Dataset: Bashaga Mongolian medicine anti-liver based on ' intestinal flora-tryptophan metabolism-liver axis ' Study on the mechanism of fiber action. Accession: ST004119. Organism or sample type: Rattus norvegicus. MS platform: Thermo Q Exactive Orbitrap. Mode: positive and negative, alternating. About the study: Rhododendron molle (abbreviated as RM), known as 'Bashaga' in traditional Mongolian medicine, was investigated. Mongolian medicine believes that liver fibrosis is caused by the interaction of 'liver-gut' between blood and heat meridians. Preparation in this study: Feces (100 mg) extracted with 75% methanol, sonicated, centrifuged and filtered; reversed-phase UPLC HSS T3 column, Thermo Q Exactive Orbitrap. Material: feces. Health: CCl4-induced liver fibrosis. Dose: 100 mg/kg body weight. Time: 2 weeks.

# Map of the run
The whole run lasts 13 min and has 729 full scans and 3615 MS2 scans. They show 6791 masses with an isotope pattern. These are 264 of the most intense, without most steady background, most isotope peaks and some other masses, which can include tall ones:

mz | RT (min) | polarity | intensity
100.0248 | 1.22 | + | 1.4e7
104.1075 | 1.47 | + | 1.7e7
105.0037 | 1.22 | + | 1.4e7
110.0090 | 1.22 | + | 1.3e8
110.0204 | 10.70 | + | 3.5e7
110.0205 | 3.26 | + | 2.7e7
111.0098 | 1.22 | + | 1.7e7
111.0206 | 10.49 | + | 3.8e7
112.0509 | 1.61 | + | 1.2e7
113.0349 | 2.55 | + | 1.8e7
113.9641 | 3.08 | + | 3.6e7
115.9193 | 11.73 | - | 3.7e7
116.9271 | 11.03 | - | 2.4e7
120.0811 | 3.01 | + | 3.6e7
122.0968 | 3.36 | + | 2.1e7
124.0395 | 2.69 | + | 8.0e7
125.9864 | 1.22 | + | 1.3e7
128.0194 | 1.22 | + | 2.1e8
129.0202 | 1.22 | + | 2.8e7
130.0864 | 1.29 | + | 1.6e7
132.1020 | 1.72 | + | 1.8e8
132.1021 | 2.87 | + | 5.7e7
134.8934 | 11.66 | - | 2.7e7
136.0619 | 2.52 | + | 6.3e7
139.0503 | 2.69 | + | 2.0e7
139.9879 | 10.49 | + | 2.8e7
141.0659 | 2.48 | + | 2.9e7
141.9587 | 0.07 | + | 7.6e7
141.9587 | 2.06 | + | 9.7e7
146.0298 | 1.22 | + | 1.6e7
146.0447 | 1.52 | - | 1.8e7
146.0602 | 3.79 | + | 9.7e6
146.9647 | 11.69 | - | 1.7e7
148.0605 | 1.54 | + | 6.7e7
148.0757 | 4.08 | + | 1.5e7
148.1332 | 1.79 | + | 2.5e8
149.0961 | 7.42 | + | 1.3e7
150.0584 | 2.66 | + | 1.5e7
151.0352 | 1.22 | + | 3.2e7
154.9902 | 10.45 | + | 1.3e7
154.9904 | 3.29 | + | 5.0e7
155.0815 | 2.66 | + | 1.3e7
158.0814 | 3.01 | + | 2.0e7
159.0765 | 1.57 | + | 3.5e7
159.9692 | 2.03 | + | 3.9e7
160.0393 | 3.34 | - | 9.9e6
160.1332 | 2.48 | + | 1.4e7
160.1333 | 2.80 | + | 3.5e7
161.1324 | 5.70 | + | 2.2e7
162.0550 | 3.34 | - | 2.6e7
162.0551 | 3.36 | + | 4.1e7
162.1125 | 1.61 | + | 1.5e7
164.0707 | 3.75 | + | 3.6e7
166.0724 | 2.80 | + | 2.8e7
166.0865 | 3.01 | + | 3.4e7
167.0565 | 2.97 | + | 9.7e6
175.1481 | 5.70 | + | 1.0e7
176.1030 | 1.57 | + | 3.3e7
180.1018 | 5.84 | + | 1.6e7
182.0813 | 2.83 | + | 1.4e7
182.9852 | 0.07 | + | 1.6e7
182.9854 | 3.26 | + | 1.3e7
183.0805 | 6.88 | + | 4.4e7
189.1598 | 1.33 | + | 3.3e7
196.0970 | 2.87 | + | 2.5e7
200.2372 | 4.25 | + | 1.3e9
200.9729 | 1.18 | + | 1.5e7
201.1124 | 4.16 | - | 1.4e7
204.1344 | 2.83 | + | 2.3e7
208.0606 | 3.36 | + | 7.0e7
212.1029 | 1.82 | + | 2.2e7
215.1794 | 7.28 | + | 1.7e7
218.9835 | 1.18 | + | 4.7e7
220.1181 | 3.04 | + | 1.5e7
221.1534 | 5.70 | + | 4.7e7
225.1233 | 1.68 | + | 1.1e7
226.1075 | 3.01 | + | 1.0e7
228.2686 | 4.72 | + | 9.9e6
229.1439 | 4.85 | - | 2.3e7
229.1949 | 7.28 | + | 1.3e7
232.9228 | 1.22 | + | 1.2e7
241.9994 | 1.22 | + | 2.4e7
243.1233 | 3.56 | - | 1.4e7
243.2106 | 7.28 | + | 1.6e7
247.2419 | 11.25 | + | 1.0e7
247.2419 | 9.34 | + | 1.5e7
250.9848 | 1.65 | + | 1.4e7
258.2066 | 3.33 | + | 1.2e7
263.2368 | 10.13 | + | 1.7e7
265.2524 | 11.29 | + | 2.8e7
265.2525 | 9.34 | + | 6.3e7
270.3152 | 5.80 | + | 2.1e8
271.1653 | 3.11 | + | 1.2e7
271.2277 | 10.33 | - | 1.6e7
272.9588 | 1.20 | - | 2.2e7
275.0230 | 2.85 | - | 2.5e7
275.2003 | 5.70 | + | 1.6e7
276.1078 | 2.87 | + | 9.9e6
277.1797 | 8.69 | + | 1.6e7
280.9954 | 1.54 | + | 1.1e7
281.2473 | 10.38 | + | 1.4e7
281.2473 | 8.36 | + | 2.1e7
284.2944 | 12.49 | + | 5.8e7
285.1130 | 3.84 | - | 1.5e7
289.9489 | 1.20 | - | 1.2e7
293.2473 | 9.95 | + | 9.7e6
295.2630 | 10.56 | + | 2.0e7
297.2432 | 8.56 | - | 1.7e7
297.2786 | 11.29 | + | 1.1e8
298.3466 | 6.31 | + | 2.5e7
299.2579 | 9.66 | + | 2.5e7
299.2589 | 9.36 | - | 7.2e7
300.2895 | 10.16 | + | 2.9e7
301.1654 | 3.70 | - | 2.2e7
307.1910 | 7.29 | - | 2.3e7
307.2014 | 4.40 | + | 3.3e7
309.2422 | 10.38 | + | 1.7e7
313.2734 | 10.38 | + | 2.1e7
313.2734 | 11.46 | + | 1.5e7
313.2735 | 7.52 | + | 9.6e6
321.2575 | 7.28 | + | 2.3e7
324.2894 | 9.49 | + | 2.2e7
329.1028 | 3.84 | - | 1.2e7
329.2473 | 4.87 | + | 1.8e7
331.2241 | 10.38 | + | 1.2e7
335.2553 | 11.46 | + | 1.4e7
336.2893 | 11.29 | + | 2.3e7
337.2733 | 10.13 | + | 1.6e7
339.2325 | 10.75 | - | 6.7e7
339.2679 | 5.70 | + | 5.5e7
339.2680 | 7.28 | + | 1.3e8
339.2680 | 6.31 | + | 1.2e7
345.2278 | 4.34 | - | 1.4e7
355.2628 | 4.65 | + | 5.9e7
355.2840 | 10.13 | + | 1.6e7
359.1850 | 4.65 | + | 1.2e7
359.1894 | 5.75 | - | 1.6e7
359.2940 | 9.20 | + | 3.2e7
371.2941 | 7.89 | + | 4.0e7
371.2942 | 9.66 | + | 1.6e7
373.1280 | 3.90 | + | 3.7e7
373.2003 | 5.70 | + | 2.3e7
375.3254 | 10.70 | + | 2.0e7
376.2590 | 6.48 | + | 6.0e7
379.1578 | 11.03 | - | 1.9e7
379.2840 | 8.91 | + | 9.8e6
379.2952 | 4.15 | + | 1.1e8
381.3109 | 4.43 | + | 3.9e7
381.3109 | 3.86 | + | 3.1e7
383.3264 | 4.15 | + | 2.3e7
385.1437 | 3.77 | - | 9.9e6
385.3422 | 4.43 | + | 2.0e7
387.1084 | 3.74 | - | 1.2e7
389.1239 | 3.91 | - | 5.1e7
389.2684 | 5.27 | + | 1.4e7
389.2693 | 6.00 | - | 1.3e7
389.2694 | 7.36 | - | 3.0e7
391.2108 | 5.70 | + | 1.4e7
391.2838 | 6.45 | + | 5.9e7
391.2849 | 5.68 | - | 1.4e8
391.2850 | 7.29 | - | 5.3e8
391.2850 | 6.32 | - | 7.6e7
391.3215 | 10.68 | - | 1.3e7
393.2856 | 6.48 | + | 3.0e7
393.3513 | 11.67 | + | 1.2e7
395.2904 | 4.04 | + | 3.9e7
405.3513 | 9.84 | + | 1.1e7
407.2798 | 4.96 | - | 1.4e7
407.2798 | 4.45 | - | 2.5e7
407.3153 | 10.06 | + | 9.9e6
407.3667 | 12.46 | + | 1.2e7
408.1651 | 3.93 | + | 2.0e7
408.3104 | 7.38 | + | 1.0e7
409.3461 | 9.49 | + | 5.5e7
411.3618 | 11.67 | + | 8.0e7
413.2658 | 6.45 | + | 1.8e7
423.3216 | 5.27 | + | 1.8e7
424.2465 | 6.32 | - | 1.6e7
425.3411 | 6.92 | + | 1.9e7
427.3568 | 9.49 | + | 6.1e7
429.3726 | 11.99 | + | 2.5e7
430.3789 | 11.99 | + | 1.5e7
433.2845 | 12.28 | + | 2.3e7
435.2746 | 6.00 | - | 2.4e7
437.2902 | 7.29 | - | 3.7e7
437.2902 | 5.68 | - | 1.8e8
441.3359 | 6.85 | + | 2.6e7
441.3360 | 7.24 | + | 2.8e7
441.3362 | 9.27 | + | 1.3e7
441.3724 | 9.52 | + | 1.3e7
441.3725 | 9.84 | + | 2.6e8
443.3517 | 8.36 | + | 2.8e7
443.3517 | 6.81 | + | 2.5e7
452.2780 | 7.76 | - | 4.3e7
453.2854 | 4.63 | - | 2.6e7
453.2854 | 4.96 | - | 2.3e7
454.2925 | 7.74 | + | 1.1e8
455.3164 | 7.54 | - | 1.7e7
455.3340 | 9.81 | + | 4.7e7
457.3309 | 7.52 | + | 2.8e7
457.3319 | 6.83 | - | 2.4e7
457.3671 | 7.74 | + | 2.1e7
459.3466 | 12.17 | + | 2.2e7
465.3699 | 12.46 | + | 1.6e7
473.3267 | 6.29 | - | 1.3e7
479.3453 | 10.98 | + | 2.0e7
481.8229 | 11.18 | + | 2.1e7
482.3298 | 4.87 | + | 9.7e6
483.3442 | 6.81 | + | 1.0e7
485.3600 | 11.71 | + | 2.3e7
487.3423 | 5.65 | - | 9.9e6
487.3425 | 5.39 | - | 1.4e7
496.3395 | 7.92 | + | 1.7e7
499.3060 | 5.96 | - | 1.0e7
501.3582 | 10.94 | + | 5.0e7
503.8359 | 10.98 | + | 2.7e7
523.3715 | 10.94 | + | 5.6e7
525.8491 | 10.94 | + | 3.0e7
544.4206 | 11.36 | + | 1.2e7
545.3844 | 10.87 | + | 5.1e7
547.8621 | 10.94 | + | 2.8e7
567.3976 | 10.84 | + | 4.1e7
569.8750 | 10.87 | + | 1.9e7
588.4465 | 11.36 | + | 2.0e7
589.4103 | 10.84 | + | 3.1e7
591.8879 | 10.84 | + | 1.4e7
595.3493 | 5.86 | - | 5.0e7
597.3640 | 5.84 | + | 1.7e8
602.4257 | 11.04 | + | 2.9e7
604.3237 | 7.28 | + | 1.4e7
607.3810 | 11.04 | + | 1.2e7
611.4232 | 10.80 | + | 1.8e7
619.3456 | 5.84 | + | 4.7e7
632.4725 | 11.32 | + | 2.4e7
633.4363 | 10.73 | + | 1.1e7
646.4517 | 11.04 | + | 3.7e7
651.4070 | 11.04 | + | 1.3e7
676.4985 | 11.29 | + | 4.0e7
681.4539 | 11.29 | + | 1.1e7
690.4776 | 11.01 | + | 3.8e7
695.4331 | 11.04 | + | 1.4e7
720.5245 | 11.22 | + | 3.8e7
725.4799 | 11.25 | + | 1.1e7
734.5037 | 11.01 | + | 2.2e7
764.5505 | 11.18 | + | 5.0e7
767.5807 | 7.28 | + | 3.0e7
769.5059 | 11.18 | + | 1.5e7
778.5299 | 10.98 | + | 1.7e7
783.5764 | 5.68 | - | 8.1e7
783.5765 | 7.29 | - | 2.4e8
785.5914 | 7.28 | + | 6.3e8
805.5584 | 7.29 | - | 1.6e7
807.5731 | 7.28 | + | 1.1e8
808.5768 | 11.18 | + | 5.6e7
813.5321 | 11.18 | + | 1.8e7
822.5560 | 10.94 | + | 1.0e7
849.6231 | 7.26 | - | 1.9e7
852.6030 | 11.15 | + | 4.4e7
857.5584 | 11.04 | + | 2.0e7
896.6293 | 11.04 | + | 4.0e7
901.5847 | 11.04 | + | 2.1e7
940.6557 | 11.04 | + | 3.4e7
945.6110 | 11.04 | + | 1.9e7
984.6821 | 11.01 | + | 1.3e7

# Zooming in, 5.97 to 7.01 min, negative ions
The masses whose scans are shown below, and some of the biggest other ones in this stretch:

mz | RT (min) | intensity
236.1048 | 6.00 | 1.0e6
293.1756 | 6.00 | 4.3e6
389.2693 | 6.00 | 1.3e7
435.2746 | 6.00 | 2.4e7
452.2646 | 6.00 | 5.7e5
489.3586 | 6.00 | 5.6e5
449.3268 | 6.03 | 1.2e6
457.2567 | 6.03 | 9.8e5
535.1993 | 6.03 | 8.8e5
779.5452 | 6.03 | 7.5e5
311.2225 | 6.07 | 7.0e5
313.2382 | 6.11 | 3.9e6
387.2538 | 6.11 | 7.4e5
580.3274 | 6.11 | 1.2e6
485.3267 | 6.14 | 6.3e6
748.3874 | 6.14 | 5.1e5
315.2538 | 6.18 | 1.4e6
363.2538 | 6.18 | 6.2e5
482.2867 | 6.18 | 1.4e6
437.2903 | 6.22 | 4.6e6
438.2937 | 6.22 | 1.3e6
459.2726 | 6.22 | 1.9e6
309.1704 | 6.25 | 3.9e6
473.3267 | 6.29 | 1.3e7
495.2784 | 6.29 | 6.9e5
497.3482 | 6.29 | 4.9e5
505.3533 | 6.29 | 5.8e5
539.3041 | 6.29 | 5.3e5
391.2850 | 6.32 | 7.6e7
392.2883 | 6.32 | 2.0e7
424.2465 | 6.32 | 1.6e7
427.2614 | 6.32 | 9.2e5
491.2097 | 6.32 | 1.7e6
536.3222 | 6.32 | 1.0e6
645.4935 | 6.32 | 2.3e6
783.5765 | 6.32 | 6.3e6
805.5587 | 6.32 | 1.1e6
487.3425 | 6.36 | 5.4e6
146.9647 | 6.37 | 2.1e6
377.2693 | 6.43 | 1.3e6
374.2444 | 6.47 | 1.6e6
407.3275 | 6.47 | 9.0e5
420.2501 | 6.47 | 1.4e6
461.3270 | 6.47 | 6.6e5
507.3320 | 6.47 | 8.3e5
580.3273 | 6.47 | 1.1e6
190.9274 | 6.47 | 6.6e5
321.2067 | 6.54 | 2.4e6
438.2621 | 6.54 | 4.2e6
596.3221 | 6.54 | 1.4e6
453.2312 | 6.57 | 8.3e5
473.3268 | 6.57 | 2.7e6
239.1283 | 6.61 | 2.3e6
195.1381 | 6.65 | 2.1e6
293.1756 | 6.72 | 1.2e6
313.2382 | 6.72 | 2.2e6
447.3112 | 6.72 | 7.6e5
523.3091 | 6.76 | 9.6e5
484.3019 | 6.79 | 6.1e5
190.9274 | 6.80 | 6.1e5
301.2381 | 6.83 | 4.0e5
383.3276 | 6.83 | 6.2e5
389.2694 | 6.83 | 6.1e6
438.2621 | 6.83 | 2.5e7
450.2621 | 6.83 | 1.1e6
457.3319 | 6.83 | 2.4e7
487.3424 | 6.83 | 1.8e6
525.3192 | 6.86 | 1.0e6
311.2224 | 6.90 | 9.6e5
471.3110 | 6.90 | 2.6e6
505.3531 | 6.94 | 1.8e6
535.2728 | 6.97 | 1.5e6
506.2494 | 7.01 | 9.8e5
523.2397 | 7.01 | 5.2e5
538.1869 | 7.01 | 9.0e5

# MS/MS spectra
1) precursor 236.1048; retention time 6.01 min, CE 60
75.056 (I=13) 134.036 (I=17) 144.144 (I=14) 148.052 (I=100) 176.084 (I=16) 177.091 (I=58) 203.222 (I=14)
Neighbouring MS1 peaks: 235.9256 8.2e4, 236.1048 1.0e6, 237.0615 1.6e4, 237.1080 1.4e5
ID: Precursor loses C2H4O2 to 176.084. Small ions: 148.052 C7H6N3O-.

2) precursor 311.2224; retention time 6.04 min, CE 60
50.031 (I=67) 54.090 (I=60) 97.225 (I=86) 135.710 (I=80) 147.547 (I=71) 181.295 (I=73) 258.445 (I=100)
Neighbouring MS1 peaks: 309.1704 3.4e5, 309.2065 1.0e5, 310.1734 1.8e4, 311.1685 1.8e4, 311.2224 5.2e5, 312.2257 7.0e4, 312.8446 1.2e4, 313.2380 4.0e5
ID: Tentative composition C18H31O4-. This scan alone may not settle the call. Much of the strong signal is not assigned to this ion.

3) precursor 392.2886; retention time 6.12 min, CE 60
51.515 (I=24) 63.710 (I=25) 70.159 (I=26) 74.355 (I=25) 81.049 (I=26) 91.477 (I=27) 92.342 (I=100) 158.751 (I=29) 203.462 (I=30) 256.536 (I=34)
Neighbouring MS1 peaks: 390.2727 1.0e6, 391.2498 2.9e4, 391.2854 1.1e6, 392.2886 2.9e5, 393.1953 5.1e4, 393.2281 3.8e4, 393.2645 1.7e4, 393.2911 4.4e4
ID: Ion formula C24H39O4-; adduct and structure open. The selected precursor is its M+1 isotope peak.

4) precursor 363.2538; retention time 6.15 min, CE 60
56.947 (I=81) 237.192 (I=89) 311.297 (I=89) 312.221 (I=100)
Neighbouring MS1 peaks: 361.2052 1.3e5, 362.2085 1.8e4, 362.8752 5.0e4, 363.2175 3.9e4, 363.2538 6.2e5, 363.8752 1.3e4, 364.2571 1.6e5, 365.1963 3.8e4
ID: Tentative composition C22H35O4-. Much of the strong signal is not assigned to this ion.

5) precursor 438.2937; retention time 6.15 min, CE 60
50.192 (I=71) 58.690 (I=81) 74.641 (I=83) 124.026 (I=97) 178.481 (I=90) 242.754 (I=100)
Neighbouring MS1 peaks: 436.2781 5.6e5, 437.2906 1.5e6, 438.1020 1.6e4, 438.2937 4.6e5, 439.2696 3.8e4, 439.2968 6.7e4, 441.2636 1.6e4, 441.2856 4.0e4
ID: Ion formula C25H41O6-; adduct and structure open. The selected precursor is its M+1 isotope peak.

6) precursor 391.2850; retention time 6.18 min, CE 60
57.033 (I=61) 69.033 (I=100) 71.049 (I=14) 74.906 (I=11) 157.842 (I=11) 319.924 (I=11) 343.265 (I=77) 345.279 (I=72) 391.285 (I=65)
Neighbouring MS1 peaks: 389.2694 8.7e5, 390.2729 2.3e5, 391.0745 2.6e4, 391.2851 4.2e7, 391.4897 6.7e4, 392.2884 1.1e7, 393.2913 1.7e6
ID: Ion formula C24H39O4-; adduct and structure open.

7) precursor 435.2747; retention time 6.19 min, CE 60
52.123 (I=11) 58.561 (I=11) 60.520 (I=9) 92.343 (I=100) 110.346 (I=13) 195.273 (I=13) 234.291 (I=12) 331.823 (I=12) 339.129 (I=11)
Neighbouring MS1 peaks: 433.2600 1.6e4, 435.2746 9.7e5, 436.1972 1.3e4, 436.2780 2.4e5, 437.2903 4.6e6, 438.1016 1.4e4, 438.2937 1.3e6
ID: Tentative composition C25H39O6-. Much of the strong signal is not assigned to this ion.

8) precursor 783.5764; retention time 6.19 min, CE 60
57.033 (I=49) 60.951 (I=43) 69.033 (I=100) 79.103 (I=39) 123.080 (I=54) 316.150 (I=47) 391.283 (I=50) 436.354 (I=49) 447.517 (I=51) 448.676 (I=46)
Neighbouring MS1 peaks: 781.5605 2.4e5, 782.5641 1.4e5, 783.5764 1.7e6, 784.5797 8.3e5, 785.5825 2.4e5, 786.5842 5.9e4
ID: Elutes with scan 6, and the two masses fit one molecule, C24H40O4, as [M-H]- there and [2M-H]- here. So this ion is probably C48H79O8-.

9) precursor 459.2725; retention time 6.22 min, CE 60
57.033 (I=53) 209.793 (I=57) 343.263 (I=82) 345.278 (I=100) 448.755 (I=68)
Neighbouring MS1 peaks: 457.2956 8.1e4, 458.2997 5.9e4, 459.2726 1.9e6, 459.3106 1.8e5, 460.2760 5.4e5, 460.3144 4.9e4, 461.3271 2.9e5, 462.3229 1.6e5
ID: Tentative composition C25H40NaO6-. This ion alone may not settle the call.
Annotated peaks: 345.278 C21H38NaO2- | 343.263 C21H36NaO2-

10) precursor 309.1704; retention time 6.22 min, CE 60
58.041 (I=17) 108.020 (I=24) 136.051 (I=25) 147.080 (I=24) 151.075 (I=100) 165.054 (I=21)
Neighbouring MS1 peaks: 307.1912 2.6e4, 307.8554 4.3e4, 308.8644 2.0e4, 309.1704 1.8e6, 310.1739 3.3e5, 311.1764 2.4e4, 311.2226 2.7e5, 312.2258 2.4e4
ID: Tentative composition C17H25O5-.

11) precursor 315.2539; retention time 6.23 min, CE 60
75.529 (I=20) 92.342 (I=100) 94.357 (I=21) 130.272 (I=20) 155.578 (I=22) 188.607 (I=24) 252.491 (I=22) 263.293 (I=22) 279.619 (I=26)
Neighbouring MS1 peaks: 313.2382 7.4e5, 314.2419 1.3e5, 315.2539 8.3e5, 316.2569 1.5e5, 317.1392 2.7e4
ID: Tentative composition C18H35O4-. This scan alone may not settle the call. Much of the strong signal is not assigned to this ion.

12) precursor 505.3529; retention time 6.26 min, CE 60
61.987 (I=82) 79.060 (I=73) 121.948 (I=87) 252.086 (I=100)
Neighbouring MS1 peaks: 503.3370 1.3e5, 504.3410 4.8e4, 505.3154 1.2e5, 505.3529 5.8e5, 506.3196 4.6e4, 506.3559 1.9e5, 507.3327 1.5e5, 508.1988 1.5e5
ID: Tentative composition C30H49O6-. Much of the strong signal is not assigned to this ion.

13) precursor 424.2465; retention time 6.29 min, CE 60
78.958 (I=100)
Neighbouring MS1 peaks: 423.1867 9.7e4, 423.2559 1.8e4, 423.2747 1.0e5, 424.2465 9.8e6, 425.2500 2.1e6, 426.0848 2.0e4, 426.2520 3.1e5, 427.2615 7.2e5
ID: Tentative composition C19H39NO7P-. Much of the strong signal is not assigned to this ion.

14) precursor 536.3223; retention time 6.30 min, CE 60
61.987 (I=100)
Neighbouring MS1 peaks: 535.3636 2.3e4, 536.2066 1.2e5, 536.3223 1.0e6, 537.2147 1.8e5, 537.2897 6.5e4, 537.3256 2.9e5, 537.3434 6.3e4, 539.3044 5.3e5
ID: Tentative composition C29H46NO8-. This scan alone may not settle the call.

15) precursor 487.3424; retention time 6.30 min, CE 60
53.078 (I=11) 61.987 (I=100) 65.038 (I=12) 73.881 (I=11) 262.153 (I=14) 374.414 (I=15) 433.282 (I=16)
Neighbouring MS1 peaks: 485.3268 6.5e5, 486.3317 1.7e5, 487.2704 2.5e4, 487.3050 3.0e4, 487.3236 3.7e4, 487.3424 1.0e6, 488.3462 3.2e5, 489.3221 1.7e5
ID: Tentative composition C30H47O5-. This ion alone may not settle the call. Much of the strong signal is not assigned to this ion.

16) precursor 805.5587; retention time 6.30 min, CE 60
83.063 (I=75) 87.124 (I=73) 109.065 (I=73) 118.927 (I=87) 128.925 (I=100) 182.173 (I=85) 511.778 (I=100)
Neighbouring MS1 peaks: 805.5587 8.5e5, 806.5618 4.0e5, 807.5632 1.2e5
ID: Ion formula C48H78NaO8-; adduct and structure open. This ion alone may not settle the call. Much of the strong signal is not assigned to this ion.

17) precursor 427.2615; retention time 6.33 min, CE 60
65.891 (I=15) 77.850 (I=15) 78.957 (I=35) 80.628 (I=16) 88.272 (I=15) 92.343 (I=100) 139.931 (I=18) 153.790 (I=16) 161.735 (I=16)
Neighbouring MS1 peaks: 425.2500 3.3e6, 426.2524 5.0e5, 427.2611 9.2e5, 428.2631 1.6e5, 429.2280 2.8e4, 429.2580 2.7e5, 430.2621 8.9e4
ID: Elutes with scan 6, and the two masses fit one molecule, C24H40O4, as [M-H]- there and [M+Cl]- here. So this ion is probably C24H40ClO4-.

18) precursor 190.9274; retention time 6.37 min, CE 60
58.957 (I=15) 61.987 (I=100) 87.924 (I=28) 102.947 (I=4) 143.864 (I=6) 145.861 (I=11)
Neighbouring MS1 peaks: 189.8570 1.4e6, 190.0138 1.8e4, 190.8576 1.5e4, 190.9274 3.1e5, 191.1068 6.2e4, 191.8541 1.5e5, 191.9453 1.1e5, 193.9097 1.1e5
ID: Likely inorganic or metal-containing ion.

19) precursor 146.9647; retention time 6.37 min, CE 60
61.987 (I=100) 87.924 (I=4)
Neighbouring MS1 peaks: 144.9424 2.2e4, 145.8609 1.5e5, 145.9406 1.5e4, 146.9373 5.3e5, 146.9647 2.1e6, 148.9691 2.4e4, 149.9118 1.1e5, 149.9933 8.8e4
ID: Likely inorganic or metal-containing ion. This scan alone may not settle the call.

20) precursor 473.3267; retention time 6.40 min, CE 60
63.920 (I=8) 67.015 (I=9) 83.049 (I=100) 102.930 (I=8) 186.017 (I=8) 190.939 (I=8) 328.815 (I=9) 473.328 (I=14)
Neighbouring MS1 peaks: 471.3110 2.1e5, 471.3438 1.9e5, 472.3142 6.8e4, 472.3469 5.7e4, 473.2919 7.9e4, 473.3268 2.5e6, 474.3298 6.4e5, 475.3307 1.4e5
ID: Tentative composition C29H45O5-. Much of the strong signal is not assigned to this ion.

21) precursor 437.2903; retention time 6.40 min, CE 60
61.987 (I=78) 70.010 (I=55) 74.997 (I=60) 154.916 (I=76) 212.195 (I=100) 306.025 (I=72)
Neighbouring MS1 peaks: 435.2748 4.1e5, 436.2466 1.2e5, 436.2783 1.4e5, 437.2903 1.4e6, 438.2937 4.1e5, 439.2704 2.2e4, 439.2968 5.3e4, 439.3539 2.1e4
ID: Tentative composition C25H41O6-. This scan alone may not settle the call. Much of the strong signal is not assigned to this ion.

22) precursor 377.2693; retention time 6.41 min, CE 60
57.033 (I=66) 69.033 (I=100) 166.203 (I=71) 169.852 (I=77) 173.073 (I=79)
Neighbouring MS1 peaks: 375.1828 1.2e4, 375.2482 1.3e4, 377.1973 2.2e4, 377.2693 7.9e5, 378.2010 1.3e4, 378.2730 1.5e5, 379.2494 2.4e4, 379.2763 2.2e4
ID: Tentative composition C23H37O4-. Much of the strong signal is not assigned to this ion.

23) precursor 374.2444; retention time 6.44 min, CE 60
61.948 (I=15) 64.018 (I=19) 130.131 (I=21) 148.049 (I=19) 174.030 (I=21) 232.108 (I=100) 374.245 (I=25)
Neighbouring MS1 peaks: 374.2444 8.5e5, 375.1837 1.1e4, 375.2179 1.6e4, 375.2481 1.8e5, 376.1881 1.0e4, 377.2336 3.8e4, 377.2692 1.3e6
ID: Tentative composition C21H32N3O3-. This ion alone may not settle the call.

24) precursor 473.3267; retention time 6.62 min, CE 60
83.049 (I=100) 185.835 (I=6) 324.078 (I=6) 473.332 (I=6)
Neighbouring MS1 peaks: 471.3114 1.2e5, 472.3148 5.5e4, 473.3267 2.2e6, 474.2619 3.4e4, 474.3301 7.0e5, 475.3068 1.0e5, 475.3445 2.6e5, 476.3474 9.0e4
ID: Tentative composition C29H45O5-.

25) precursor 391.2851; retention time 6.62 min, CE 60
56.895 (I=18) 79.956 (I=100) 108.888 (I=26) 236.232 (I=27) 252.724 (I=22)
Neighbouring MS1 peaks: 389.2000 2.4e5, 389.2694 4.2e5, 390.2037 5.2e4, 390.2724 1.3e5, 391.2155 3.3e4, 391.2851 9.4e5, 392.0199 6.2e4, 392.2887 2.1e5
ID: Tentative composition C24H39O4-. Much of the strong signal is not assigned to this ion.

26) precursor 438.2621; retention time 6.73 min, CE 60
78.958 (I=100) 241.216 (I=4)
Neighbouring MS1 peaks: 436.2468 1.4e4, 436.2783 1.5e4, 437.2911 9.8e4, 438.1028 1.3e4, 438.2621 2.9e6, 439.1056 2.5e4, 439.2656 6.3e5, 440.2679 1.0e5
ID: Tentative composition C20H41NO7P-. Much of the strong signal is not assigned to this ion.

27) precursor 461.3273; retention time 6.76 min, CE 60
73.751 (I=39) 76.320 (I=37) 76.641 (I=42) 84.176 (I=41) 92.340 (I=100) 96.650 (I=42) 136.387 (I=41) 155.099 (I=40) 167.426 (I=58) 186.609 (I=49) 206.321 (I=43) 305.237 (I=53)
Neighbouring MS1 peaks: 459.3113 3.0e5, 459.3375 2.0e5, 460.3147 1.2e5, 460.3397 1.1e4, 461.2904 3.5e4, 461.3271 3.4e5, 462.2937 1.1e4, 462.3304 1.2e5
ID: Tentative composition C28H45O5-. This scan alone may not settle the call. Much of the strong signal is not assigned to this ion.

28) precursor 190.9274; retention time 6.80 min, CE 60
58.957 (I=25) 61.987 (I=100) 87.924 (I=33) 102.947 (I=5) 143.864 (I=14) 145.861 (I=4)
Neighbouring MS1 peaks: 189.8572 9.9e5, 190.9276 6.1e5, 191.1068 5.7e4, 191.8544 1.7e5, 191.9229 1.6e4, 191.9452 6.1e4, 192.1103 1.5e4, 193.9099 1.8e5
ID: Likely inorganic or metal-containing ion.

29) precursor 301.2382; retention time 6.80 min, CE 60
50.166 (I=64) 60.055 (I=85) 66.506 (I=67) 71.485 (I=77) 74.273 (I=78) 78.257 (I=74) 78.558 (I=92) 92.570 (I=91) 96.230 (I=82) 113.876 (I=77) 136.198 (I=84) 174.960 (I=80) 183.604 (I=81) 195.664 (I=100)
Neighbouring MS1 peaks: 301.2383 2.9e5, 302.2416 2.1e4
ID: Tentative composition C17H33O4-. Much of the strong signal is not assigned to this ion.

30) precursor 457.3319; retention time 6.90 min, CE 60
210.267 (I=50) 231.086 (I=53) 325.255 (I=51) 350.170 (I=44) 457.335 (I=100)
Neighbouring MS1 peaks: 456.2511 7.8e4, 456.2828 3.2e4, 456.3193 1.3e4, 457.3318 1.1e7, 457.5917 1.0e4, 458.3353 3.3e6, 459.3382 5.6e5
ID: Tentative composition C29H45O4-.

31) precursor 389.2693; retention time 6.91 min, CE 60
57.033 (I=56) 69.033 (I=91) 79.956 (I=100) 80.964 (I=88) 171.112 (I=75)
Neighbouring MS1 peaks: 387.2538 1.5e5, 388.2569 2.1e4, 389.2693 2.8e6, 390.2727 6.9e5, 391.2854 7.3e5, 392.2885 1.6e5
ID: Tentative composition C24H37O4-. Much of the strong signal is not assigned to this ion.

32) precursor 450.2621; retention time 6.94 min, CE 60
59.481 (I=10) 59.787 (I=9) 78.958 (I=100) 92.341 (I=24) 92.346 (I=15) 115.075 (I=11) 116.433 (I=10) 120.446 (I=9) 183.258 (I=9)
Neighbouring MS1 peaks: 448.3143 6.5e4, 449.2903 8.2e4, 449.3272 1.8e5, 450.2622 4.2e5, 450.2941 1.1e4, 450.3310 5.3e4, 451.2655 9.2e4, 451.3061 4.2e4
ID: Tentative composition C21H41NO7P-. This scan alone may not settle the call.

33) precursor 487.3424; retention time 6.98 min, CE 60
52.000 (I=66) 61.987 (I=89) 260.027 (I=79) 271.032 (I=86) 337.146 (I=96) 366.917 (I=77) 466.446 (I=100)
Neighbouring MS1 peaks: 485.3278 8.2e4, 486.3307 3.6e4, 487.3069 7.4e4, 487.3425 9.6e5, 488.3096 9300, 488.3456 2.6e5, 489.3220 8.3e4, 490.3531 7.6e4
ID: Tentative composition C30H47O5-. This scan alone may not settle the call. Much of the strong signal is not assigned to this ion.

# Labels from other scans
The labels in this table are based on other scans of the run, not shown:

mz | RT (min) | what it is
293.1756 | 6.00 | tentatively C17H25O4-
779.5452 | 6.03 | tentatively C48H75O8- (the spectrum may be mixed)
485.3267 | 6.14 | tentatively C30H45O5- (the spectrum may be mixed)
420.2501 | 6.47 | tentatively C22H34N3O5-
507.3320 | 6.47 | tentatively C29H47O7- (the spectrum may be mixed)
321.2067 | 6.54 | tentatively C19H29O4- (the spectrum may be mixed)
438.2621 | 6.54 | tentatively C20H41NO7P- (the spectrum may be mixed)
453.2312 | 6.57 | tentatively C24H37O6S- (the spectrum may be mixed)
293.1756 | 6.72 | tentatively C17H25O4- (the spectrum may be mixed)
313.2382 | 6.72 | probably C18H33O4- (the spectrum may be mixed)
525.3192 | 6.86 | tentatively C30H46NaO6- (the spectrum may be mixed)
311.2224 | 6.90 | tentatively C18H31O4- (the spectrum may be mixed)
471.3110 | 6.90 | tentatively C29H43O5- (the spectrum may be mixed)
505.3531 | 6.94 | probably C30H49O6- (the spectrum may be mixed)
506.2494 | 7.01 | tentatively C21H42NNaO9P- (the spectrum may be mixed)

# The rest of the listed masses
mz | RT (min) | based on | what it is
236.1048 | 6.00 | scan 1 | no label
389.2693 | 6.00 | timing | probably [M-H]- of the molecule that gives 435.2746 (tentatively C24H38O4)
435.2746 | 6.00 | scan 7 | tentatively C25H39O6- (the spectrum may be mixed), which with 389.2693, 452.2646 and 457.2567 fits [M+HCOO]- of C24H38O4
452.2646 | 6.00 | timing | probably [M+NO3]- of the molecule that gives 435.2746 (tentatively C24H38O4)
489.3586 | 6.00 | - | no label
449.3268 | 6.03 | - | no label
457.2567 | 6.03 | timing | probably [M-H+HCOONa]- of the molecule that gives 435.2746 (tentatively C24H38O4)
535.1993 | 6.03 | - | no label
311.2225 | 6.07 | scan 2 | tentatively C18H31O4- (the spectrum may be mixed)
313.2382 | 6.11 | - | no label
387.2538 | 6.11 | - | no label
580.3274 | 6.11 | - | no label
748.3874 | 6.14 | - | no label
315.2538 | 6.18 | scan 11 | tentatively C18H35O4- (the spectrum may be mixed)
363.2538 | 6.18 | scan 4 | tentatively C22H35O4- (the spectrum may be mixed)
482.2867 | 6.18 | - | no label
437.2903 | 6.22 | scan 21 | tentatively C25H41O6- (the spectrum may be mixed)
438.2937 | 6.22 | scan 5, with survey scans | probably an isotope peak of 437.2903
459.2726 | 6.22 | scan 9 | tentatively C25H40NaO6-
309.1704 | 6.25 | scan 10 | tentatively C17H25O5-
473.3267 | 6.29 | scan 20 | tentatively C29H45O5- (the spectrum may be mixed)
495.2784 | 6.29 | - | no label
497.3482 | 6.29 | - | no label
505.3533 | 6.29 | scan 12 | tentatively C30H49O6- (the spectrum may be mixed)
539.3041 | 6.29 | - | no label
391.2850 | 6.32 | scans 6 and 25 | probably C24H39O4-, which with 427.2614 and 783.5765 fits [M-H]- of C24H40O4
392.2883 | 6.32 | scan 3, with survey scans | probably an isotope peak of 391.2850
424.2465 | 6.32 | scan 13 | tentatively C19H39NO7P- (the spectrum may be mixed)
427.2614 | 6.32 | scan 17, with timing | probably [M+Cl]- of the molecule that gives 391.2850 (C24H40O4)
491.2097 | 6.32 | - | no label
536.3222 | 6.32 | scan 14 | tentatively C29H46NO8-
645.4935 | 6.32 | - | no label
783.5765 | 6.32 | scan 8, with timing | probably [2M-H]- of the molecule that gives 391.2850 (C24H40O4)
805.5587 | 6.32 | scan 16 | probably C48H78NaO8- (the spectrum may be mixed)
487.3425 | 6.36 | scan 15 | tentatively C30H47O5- (the spectrum may be mixed)
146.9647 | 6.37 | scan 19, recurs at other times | probably an inorganic or metal-containing ion (perhaps background, or a peak's tail)
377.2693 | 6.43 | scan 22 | tentatively C23H37O4- (the spectrum may be mixed)
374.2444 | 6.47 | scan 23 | tentatively C21H32N3O3-
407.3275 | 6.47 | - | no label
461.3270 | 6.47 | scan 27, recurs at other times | tentatively C28H45O5- (the spectrum may be mixed) (perhaps background, or a peak's tail)
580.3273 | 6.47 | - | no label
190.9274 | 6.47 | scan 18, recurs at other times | probably an inorganic or metal-containing ion (perhaps background, or a peak's tail)
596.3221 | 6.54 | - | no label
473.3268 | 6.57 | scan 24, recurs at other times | tentatively C29H45O5- (perhaps background, or a peak's tail)
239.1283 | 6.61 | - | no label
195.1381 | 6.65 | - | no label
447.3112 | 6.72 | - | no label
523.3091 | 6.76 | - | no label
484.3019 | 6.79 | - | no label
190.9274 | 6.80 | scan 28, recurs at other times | probably an inorganic or metal-containing ion (perhaps background, or a peak's tail)
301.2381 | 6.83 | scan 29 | tentatively C17H33O4- (the spectrum may be mixed)
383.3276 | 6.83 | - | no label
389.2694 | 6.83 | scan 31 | tentatively C24H37O4- (the spectrum may be mixed)
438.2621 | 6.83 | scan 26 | tentatively C20H41NO7P- (the spectrum may be mixed)
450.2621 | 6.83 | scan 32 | tentatively C21H41NO7P-
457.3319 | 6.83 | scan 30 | tentatively C29H45O4-
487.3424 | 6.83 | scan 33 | tentatively C30H47O5- (the spectrum may be mixed)
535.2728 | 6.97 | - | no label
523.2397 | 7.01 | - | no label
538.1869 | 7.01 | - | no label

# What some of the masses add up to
- At 6.00 min, 4 masses probably come from one molecule, C24H38O4: 435.2746 [M+HCOO]-, 389.2693 [M-H]-, 452.2646 [M+NO3]- and 457.2567 [M-H+HCOONa]-.
- At 6.32 min, 3 masses probably come from one molecule, C24H40O4: 391.2850 [M-H]-, 427.2614 [M+Cl]- and 783.5765 [2M-H]-.